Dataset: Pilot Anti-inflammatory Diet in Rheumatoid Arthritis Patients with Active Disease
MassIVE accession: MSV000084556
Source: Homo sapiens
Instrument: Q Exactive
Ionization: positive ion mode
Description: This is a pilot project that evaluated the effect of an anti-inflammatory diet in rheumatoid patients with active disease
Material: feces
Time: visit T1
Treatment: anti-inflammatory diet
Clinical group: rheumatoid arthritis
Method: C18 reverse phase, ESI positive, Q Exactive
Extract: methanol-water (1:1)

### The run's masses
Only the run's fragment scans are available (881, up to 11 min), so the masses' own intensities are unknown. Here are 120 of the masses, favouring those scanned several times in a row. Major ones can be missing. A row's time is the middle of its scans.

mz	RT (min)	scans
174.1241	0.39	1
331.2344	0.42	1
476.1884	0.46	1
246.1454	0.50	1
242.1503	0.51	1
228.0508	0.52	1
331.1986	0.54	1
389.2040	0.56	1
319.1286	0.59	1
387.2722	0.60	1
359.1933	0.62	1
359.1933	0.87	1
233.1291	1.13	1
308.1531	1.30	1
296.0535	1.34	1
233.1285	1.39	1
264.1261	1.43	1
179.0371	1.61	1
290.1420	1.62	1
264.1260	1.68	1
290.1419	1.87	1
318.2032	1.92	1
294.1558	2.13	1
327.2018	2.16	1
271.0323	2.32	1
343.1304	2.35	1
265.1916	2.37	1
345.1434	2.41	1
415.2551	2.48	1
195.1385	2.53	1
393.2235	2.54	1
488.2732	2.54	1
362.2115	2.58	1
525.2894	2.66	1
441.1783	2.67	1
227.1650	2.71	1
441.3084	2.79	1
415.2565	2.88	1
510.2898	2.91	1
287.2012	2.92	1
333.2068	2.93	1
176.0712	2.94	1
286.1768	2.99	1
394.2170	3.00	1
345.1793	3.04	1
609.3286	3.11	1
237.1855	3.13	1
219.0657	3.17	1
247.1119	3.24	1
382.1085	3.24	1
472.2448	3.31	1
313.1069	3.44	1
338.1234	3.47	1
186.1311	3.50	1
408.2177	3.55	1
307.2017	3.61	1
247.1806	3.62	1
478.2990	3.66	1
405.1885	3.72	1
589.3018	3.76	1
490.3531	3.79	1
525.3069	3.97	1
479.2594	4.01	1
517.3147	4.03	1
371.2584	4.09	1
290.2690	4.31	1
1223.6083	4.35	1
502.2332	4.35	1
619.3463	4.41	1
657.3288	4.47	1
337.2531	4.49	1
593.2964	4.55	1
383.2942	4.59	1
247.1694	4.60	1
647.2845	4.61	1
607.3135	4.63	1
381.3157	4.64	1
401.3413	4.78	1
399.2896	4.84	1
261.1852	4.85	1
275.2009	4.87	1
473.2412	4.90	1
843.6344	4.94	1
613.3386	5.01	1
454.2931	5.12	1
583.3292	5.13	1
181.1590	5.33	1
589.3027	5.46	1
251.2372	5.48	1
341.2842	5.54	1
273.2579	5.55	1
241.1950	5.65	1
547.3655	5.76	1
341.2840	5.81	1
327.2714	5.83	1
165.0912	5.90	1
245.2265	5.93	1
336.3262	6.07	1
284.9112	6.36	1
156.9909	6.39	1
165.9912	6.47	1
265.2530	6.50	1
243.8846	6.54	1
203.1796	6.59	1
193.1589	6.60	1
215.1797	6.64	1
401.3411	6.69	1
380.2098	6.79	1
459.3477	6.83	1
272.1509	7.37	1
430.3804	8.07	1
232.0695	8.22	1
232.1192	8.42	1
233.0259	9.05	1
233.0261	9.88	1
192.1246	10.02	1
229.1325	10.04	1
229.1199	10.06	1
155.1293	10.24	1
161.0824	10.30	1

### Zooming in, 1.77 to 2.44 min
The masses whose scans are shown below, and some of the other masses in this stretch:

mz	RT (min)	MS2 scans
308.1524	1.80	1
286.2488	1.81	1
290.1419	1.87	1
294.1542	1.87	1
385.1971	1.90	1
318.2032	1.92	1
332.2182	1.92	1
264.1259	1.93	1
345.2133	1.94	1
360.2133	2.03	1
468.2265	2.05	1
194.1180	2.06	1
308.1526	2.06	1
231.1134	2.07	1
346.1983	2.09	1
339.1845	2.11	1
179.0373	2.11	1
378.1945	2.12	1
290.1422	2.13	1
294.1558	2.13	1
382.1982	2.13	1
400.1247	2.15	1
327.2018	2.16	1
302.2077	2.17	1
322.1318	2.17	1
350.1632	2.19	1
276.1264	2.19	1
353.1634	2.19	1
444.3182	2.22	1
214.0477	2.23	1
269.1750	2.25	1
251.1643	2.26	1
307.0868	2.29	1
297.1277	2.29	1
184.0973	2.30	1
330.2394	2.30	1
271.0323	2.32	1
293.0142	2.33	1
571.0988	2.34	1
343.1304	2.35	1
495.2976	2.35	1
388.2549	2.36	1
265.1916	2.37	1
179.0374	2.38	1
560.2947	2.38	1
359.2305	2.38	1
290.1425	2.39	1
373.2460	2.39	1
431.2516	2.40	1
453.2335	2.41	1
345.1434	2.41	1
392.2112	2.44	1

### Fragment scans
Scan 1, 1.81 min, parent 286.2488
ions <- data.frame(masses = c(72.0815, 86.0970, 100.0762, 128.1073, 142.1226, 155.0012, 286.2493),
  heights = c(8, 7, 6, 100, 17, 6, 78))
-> Ion formula probably C15H32N3O2+.
Chance of each structure for C15H31N3O2 [M+H]+:
  CCCC(=O)NCCCCNCCCNC(=O)CCC (in silico) 11%
  CC(C)C(=O)NCCCCNCCCNC(=O)C(C)C (in silico) 4%
  other 85%

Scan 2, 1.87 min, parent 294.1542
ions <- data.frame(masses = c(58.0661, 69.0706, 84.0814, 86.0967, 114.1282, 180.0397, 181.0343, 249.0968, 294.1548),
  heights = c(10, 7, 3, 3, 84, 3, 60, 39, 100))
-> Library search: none. No confident formula. Mass differences fit C2H7N to 249.0968. Small ions: 114.1282 C7H16N+, 69.0706 C5H9+, 58.0661 C3H8N+.

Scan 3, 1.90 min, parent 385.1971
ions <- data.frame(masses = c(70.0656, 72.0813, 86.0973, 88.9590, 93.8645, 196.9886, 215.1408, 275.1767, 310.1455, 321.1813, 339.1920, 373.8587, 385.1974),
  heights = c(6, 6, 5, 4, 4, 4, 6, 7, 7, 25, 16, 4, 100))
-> Ion formula probably C18H29N2O7+. This scan alone may not settle the call.

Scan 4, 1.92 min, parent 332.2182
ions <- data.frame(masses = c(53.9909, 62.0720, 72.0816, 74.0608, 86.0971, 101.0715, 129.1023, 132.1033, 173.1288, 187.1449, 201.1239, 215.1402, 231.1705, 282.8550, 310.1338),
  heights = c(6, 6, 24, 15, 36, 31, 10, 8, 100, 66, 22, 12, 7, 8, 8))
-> Ion C15H30N3O5+, likely [M+H]+ of C15H29N3O5; structure open.
Chance of each structure for C15H29N3O5 [M+H]+:
  Thr-Val-Leu, CC(C)CC(NC(=O)C(NC(=O)C(N)C(C)O)C(C)C)C(=O)O 20%
  Thr-Val-Ile, CCC(C)C(NC(=O)C(NC(=O)C(N)C(C)O)C(C)C)C(=O)O 14%
  other 66%

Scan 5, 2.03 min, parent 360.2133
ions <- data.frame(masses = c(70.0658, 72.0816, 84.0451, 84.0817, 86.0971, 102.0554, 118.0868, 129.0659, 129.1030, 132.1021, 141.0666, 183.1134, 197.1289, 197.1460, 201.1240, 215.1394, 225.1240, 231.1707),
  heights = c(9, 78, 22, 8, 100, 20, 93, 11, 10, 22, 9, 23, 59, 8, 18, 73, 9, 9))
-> Tentatively Glu-Ile-Val, CCC(C)C(NC(=O)C(N)CCC(=O)O)C(=O)NC(C(=O)O)C(C)C or a related isomer (C16H29N3O6, [M+H]+). Class: Polypeptides.
Chance of each structure for C16H29N3O6 [M+H]+:
  Glu-Ile-Val, CCC(C)C(NC(=O)C(N)CCC(=O)O)C(=O)NC(C(=O)O)C(C)C 34%
  Glu-Leu-Val, CC(C)CC(NC(=O)C(N)CCC(=O)O)C(=O)NC(C(=O)O)C(C)C 9%
  other 57%

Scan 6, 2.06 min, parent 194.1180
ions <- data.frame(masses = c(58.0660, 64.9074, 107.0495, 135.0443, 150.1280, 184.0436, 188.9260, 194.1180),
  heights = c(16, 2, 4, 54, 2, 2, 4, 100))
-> [M]+ of C11H16NO2; best candidate, uncertain: (4-carboxyphenyl)methyl-trimethylazanium, C[N+](C)(C)Cc1ccc(C(=O)O)cc1.
Chance of each structure for C11H16NO2 [M]+:
  (4-carboxyphenyl)methyl-trimethylazanium, C[N+](C)(C)Cc1ccc(C(=O)O)cc1 57%
  (3-carboxyphenyl)methyl-trimethylazanium, C[N+](C)(C)Cc1cccc(C(=O)O)c1 6%
  other 37%

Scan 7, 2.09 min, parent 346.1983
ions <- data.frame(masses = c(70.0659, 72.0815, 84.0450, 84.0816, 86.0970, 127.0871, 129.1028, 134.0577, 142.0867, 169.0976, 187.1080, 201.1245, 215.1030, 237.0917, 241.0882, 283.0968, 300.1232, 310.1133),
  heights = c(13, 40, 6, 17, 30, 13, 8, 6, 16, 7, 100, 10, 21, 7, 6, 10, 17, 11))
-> Tentatively Asp-Val-Leu, CC(C)CC(NC(=O)C(NC(=O)C(N)CC(=O)O)C(C)C)C(=O)O or a related isomer (C15H27N3O6, [M+H]+).
Chance of each structure for C15H27N3O6 [M+H]+:
  Asp-Val-Leu, CC(C)CC(NC(=O)C(NC(=O)C(N)CC(=O)O)C(C)C)C(=O)O 29%
  Asp-Val-Ile, CCC(C)C(NC(=O)C(NC(=O)C(N)CC(=O)O)C(C)C)C(=O)O 12%
  other 59%

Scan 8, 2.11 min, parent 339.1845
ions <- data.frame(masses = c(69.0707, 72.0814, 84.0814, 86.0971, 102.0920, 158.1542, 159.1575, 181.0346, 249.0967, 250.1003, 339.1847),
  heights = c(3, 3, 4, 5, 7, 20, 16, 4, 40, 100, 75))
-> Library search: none. No confident formula. Small ions: 102.0920 C5H12NO+, 86.0971 C5H12N+.

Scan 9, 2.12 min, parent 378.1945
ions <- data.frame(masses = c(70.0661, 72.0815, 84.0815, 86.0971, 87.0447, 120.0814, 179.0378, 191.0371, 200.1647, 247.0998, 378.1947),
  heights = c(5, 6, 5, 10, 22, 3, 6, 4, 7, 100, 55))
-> Likely CCN(CCCC(C)Nc1ccnc2cc(Cl)ccc12)CCOC(C)=O (C20H28ClN3O2, [M+H]+). Class: Quinolines and derivatives.
Chance of each structure for C20H28ClN3O2 [M+H]+:
  CCN(CCCC(C)Nc1ccnc2cc(Cl)ccc12)CCOC(C)=O 71%
  other 29%

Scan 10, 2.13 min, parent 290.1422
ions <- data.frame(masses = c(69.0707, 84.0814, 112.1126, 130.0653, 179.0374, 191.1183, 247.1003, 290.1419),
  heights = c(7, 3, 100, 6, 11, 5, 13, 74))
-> Composition C16H21ClN3+; not identified further. Class: Quinolines and derivatives.

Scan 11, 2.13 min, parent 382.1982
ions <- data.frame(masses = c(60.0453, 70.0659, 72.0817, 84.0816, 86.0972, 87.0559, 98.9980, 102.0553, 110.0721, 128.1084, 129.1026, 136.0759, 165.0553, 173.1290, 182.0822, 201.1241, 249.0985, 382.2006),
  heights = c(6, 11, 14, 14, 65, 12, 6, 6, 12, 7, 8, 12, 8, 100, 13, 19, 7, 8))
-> Ion C18H28N3O6+, likely [M+H]+ of C18H27N3O6; structure open. Class: Polypeptides.

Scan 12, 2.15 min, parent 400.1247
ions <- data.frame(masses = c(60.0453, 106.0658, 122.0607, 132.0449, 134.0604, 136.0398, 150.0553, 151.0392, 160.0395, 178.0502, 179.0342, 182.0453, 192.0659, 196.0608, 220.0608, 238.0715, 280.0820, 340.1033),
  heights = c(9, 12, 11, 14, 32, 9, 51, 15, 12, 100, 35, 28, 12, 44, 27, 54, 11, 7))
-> Composition C17H22NO10+; not identified further.

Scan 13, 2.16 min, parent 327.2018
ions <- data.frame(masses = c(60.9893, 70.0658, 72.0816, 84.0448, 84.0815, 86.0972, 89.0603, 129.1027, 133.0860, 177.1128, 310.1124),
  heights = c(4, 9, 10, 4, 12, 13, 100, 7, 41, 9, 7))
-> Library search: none. Candidate ion formulas, none certain: C15H27N4O4+ 0.12. Small ions: 89.0603 C4H9O2+, 86.0972 C5H12N+, 84.0815 C5H10N+, 72.0816 C4H10N+, 70.0658 C4H8N+. Commonly read as 89.0603 (polyethylene glycol unit), though other structures fit.

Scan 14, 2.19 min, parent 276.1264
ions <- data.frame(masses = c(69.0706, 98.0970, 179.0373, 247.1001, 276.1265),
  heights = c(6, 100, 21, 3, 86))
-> Ion C15H19ClN3+, likely [M+H]+ of C15H18ClN3; structure open.
Chance of each structure for C15H18ClN3 [M+H]+:
  N-(azepan-4-yl)-7-chloroquinolin-4-amine, Clc1ccc2c(NC3CCCNCC3)ccnc2c1 14%
  7-chloro-N-(4-methylpiperidin-4-yl)quinolin-4-amine, CC1(Nc2ccnc3cc(Cl)ccc23)CCNCC1 4%
  other 82%

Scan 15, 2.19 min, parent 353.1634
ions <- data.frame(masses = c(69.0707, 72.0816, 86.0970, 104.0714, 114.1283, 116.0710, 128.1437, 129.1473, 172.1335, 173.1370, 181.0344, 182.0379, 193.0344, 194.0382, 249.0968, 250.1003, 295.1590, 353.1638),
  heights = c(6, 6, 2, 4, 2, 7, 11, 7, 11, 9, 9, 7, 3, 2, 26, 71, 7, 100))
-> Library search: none. No confident formula. Small ions: 128.1437 C8H18N+, 116.0710 C5H10NO2+, 104.0714 C4H10NO2+, 72.0816 C4H10N+, 69.0707 C5H9+.

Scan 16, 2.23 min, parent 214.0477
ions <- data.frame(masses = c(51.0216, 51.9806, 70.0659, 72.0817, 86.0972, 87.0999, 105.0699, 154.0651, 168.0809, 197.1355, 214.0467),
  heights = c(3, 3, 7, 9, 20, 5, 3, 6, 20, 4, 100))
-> Ion formula probably C10H9NNaO3+. Another ion of the same compound would help confirm this.

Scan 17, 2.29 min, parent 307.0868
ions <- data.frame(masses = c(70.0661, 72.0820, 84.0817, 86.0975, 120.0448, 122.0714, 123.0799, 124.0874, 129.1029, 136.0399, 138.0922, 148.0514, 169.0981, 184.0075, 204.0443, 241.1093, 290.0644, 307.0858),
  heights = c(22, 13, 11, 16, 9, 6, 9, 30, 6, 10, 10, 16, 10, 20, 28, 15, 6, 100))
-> Tentatively Cc1cc(C)nc(NS(=O)(=O)c2ccc(NC=O)cc2)n1 or a related isomer (C13H14N4O3S, [M+H]+). Class: Benzene and substituted derivatives.
Chance of each structure for C13H14N4O3S [M+H]+:
  Cc1cc(C)nc(NS(=O)(=O)c2ccc(NC=O)cc2)n1 41%
  formylsulfamethin, Cc1cc(NS(=O)(=O)c2ccc(NC=O)cc2)nc(C)n1 8%
  C=Nc1ccc(S(=O)(=O)Nc2nc(C)cc(C)n2)cc1O (in silico) 3%
  other 48%

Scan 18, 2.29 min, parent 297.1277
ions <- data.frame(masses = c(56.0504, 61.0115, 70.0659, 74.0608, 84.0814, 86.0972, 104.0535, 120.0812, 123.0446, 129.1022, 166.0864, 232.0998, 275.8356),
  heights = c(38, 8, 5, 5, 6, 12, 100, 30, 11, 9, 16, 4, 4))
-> [M+H]+ of H-Met-Phe-OH (C14H20N2O3S); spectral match. CSCCC(N)C(=O)NC(Cc1ccccc1)C(=O)O

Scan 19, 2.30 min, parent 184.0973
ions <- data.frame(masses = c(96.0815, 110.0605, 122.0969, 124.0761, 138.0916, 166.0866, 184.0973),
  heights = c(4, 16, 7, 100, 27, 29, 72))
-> Ion C9H14NO3+, likely [M+H]+ of C9H13NO3; structure open.
Chance of each structure for C9H13NO3 [M+H]+:
  CC1(C)OC(=O)C2C(=O)NCCC21 7%
  O=C(O)CC12CCCN1C(=O)CC2 (in silico) 4%
  other 89%

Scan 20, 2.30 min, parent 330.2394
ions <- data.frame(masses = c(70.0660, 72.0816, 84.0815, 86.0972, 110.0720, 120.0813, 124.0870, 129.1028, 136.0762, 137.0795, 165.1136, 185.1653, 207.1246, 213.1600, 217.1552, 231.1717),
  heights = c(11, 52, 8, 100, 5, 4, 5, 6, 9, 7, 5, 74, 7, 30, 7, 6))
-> Ion C16H32N3O4+, likely [M+H]+ of C16H31N3O4; structure open.
Chance of each structure for C16H31N3O4 [M+H]+:
  Leu-Val-Val, CC(C)CC(N)C(=O)NC(C(=O)NC(C(=O)O)C(C)C)C(C)C 11%
  Ile-Val-Val, CCC(C)C(N)C(=O)NC(C(=O)NC(C(=O)O)C(C)C)C(C)C 5%
  Val-Ile-Val, CCC(C)C(NC(=O)C(N)C(C)C)C(=O)NC(C(=O)O)C(C)C 5%
  Val-Leu-Val, CC(C)CC(NC(=O)C(N)C(C)C)C(=O)NC(C(=O)O)C(C)C 3%
  other 76%

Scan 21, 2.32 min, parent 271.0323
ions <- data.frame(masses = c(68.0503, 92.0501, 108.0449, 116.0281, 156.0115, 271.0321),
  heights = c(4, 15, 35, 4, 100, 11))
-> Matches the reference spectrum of sulfamethizole. Formula C9H10N4O2S2, ion [M+H]+, structure S(=O)(=O)(Nc1nnc(C)s1)c1ccc(N)cc1.

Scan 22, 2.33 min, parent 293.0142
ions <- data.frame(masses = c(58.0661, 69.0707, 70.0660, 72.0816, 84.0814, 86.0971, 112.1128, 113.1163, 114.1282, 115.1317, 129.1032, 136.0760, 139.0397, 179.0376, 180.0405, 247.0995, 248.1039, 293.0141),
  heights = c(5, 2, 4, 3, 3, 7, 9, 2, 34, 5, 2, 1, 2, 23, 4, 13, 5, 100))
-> Appears at about the same time as scan 21, and the two masses fit one molecule, C9H10N4O2S2, as [M+H]+ there and [M+Na]+ here. So this ion is probably C9H10N4NaO2S2+.

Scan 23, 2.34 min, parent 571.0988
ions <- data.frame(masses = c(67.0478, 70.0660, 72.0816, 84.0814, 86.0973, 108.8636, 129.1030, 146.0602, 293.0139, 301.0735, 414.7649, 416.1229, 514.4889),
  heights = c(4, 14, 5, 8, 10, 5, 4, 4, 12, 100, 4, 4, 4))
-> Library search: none. Candidate ion formulas, none certain: C29H19N2O11+ 0.29. Small ions: 86.0973 C5H12N+, 84.0814 C5H10N+, 72.0816 C4H10N+, 70.0660 C4H8N+.

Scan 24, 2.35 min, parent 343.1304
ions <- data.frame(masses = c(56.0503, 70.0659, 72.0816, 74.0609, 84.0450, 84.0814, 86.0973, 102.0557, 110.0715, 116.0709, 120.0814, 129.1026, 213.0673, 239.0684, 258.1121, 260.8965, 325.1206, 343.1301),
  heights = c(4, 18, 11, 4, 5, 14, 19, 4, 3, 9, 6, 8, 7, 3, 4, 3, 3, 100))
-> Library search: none. Candidate ion formulas, none certain: C18H19N2O5+ 0.34. Mass differences fit H2O to 325.1206. Small ions: 116.0709 C5H10NO2+, 86.0973 C5H12N+, 84.0814 C5H10N+, 72.0816 C4H10N+, 70.0659 C4H8N+. Commonly read as 86.0973 (leucine or isoleucine immonium), 84.0814 (lysine or pipecolate immonium), 70.0659 (proline immonium), though other structures fit.

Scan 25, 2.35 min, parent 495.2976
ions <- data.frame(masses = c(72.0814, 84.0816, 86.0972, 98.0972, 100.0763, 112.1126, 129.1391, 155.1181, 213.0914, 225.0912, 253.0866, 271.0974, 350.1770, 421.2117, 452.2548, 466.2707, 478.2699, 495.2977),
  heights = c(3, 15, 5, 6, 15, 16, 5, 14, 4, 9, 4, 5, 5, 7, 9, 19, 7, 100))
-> Ion C28H39N4O4+, likely [M+H]+ of C28H38N4O4; structure open. Class: Macrolactams.
Chance of each structure for C28H38N4O4 [M+H]+:
  O=C1CC2NCCCNCCCCN(CCCN1)C(=O)CCc1ccc(O)c(c1)Oc1ccc2cc1 (in silico) 17%
  O=C1CC2NCCCNCCCCN(CCCN1)C(=O)C(Cc1ccc(O)cc1)c1cc2ccc1O (in silico) 3%
  other 80%

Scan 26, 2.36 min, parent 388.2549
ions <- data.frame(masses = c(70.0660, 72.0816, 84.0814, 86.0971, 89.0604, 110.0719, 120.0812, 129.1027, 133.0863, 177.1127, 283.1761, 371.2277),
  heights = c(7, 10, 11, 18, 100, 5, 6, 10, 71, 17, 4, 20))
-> Likely Octaethylene glycol, OCCOCCOCCOCCOCCOCCOCCOCCO (C16H34O9, [M+NH4]+).
Chance of each structure for C16H34O9 [M+NH4]+:
  Octaethylene glycol, OCCOCCOCCOCCOCCOCCOCCOCCO 90%
  other 10%

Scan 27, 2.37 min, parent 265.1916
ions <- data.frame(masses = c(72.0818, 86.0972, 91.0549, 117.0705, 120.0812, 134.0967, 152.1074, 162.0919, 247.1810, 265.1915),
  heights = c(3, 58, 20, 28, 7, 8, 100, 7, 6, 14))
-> Composition C15H25N2O2+; not identified further.

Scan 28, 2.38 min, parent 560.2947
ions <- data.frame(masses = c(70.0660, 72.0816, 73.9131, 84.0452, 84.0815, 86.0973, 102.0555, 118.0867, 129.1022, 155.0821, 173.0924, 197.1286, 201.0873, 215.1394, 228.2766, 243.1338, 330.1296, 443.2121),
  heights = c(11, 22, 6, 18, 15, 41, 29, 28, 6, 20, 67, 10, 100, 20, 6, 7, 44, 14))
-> Ion C24H42N5O10+, likely [M+H]+ of C24H41N5O10; structure open.

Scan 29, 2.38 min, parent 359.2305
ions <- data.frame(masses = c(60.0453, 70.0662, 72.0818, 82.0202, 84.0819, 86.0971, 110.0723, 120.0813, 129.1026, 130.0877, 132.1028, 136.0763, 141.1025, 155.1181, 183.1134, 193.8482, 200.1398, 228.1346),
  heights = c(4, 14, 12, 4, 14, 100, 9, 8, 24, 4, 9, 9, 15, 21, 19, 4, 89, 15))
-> Tentatively Leu-Asn-Ile, CCC(C)C(NC(=O)C(CC(N)=O)NC(=O)C(N)CC(C)C)C(=O)O or a related isomer (C16H30N4O5, [M+H]+).
Chance of each structure for C16H30N4O5 [M+H]+:
  Leu-Asn-Ile, CCC(C)C(NC(=O)C(CC(N)=O)NC(=O)C(N)CC(C)C)C(=O)O 16%
  Ile-Asn-Ile, CCC(C)C(N)C(=O)NC(CC(N)=O)C(=O)NC(C(=O)O)C(C)CC 12%
  Ile-Asn-Leu, CCC(C)C(N)C(=O)NC(CC(N)=O)C(=O)NC(CC(C)C)C(=O)O 7%
  Leu-Asn-Leu, CC(C)CC(N)C(=O)NC(CC(N)=O)C(=O)NC(CC(C)C)C(=O)O 6%
  other 59%

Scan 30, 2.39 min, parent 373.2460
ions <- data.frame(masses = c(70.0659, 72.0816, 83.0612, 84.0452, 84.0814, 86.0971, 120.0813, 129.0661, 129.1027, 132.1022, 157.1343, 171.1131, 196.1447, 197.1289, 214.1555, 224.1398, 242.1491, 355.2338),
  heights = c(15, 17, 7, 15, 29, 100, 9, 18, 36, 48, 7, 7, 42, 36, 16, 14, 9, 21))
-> Ion C17H33N4O5+, likely [M+H]+ of C17H32N4O5; structure open.
Chance of each structure for C17H32N4O5 [M+H]+:
  Gln-Ile-Leu, CCC(C)C(NC(=O)C(N)CCC(N)=O)C(=O)NC(CC(C)C)C(=O)O 8%
  Gln-Leu-Ile, CCC(C)C(NC(=O)C(CC(C)C)NC(=O)C(N)CCC(N)=O)C(=O)O 5%
  Gln-Leu-Leu, CC(C)CC(NC(=O)C(CC(C)C)NC(=O)C(N)CCC(N)=O)C(=O)O 5%
  other 82%

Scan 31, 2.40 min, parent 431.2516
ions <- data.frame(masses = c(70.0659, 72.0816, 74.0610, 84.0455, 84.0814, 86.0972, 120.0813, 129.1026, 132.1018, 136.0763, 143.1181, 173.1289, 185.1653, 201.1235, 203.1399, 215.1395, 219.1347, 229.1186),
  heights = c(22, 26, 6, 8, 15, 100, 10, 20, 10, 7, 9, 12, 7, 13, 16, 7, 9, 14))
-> Ion C19H35N4O7+, likely [M+H]+ of C19H34N4O7; structure open.

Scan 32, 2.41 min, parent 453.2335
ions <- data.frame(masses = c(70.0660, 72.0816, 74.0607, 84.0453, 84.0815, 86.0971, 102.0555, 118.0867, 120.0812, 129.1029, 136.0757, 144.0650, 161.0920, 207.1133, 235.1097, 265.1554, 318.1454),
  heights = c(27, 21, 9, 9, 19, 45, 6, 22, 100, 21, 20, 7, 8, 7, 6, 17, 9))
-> Comes out with scan 31, and together they fit one molecule, C19H34N4O7, as [M+H]+ there and [M+Na]+ here. From this scan alone: Ion C21H33N4O7+, likely [M+H]+ of C21H32N4O7; structure open. Class: Polypeptides.
Chance of each structure for C21H32N4O7 [M+H]+:
  CC(C)C(NC(=O)C(Cc1ccccc1)NC(=O)C(CO)NC(=O)C(N)C(C)O)C(=O)O (in silico) 17%
  other 83%

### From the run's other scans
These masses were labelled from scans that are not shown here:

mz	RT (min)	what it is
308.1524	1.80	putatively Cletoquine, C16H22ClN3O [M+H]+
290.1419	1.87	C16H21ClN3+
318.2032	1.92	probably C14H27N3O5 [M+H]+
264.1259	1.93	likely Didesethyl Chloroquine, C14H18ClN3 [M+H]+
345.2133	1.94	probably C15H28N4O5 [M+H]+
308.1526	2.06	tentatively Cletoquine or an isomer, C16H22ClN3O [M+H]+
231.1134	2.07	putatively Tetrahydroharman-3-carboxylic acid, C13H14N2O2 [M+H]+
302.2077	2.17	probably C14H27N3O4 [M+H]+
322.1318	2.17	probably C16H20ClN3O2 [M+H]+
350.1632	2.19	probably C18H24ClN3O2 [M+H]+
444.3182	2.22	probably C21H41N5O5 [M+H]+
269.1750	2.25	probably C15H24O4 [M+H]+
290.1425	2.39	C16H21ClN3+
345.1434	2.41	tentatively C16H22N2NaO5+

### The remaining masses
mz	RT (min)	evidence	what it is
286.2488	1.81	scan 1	tentatively C15H32N3O2+
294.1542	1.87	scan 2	unknown
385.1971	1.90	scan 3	tentatively C18H29N2O7+
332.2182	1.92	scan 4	probably C15H29N3O5 [M+H]+
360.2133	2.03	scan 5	tentatively Glu-Ile-Val or an isomer, C16H29N3O6 [M+H]+
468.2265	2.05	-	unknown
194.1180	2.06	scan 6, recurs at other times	tentatively (4-carboxyphenyl)methyl-trimethylazanium, C11H16NO2 [M]+, usually a lab contaminant (perhaps background, or a peak's tail)
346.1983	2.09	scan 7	tentatively Asp-Val-Leu or an isomer, C15H27N3O6 [M+H]+
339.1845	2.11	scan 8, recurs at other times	unknown (perhaps background, or a peak's tail)
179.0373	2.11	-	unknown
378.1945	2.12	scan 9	likely CCN(CCCC(C)Nc1ccnc2cc(Cl)ccc12)CCOC(C)=O, C20H28ClN3O2 [M+H]+
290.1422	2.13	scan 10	C16H21ClN3+
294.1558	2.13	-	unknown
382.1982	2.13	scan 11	probably C18H27N3O6 [M+H]+
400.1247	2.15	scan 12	C17H22NO10+
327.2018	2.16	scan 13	unknown
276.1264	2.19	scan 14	probably C15H18ClN3 [M+H]+
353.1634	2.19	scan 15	unknown
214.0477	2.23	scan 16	tentatively C10H9NNaO3+
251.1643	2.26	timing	probably [M+H-H2O]+ of the molecule that gives 269.1750 (C15H24O4)
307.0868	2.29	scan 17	tentatively Cc1cc(C)nc(NS(=O)(=O)c2ccc(NC=O)cc2)n1 or an isomer, C13H14N4O3S [M+H]+
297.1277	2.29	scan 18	putatively H-Met-Phe-OH, C14H20N2O3S [M+H]+
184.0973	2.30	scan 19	probably C9H13NO3 [M+H]+
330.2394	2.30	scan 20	probably C16H31N3O4 [M+H]+
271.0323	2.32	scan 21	putatively sulfamethizole, C9H10N4O2S2 [M+H]+, often an added standard
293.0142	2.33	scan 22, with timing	probably [M+Na]+ of the molecule that gives 271.0323 (putatively sulfamethizole), often an added standard
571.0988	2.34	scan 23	unknown
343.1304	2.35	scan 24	unknown
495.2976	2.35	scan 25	probably C28H38N4O4 [M+H]+
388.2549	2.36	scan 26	likely Octaethylene glycol, C16H34O9 [M+NH4]+, usually a lab contaminant
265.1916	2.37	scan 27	C15H25N2O2+
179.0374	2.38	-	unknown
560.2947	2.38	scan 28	probably C24H41N5O10 [M+H]+
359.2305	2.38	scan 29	tentatively Leu-Asn-Ile or an isomer, C16H30N4O5 [M+H]+
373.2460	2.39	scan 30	probably C17H32N4O5 [M+H]+
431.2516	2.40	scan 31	probably C19H34N4O7 [M+H]+
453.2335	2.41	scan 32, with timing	probably C21H32N4O7 [M+H]+, though it may just be [M+Na]+ of the molecule that gives 431.2516 (C19H34N4O7)
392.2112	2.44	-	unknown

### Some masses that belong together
- At 2.25 min, 2 masses probably come from one molecule, C15H24O4: 269.1750 [M+H]+ and 251.1643 [M+H-H2O]+.
- At 2.32 min, 2 masses probably come from one molecule, putatively sulfamethizole (C9H10N4O2S2), often an added standard: 271.0323 [M+H]+ and 293.0142 [M+Na]+.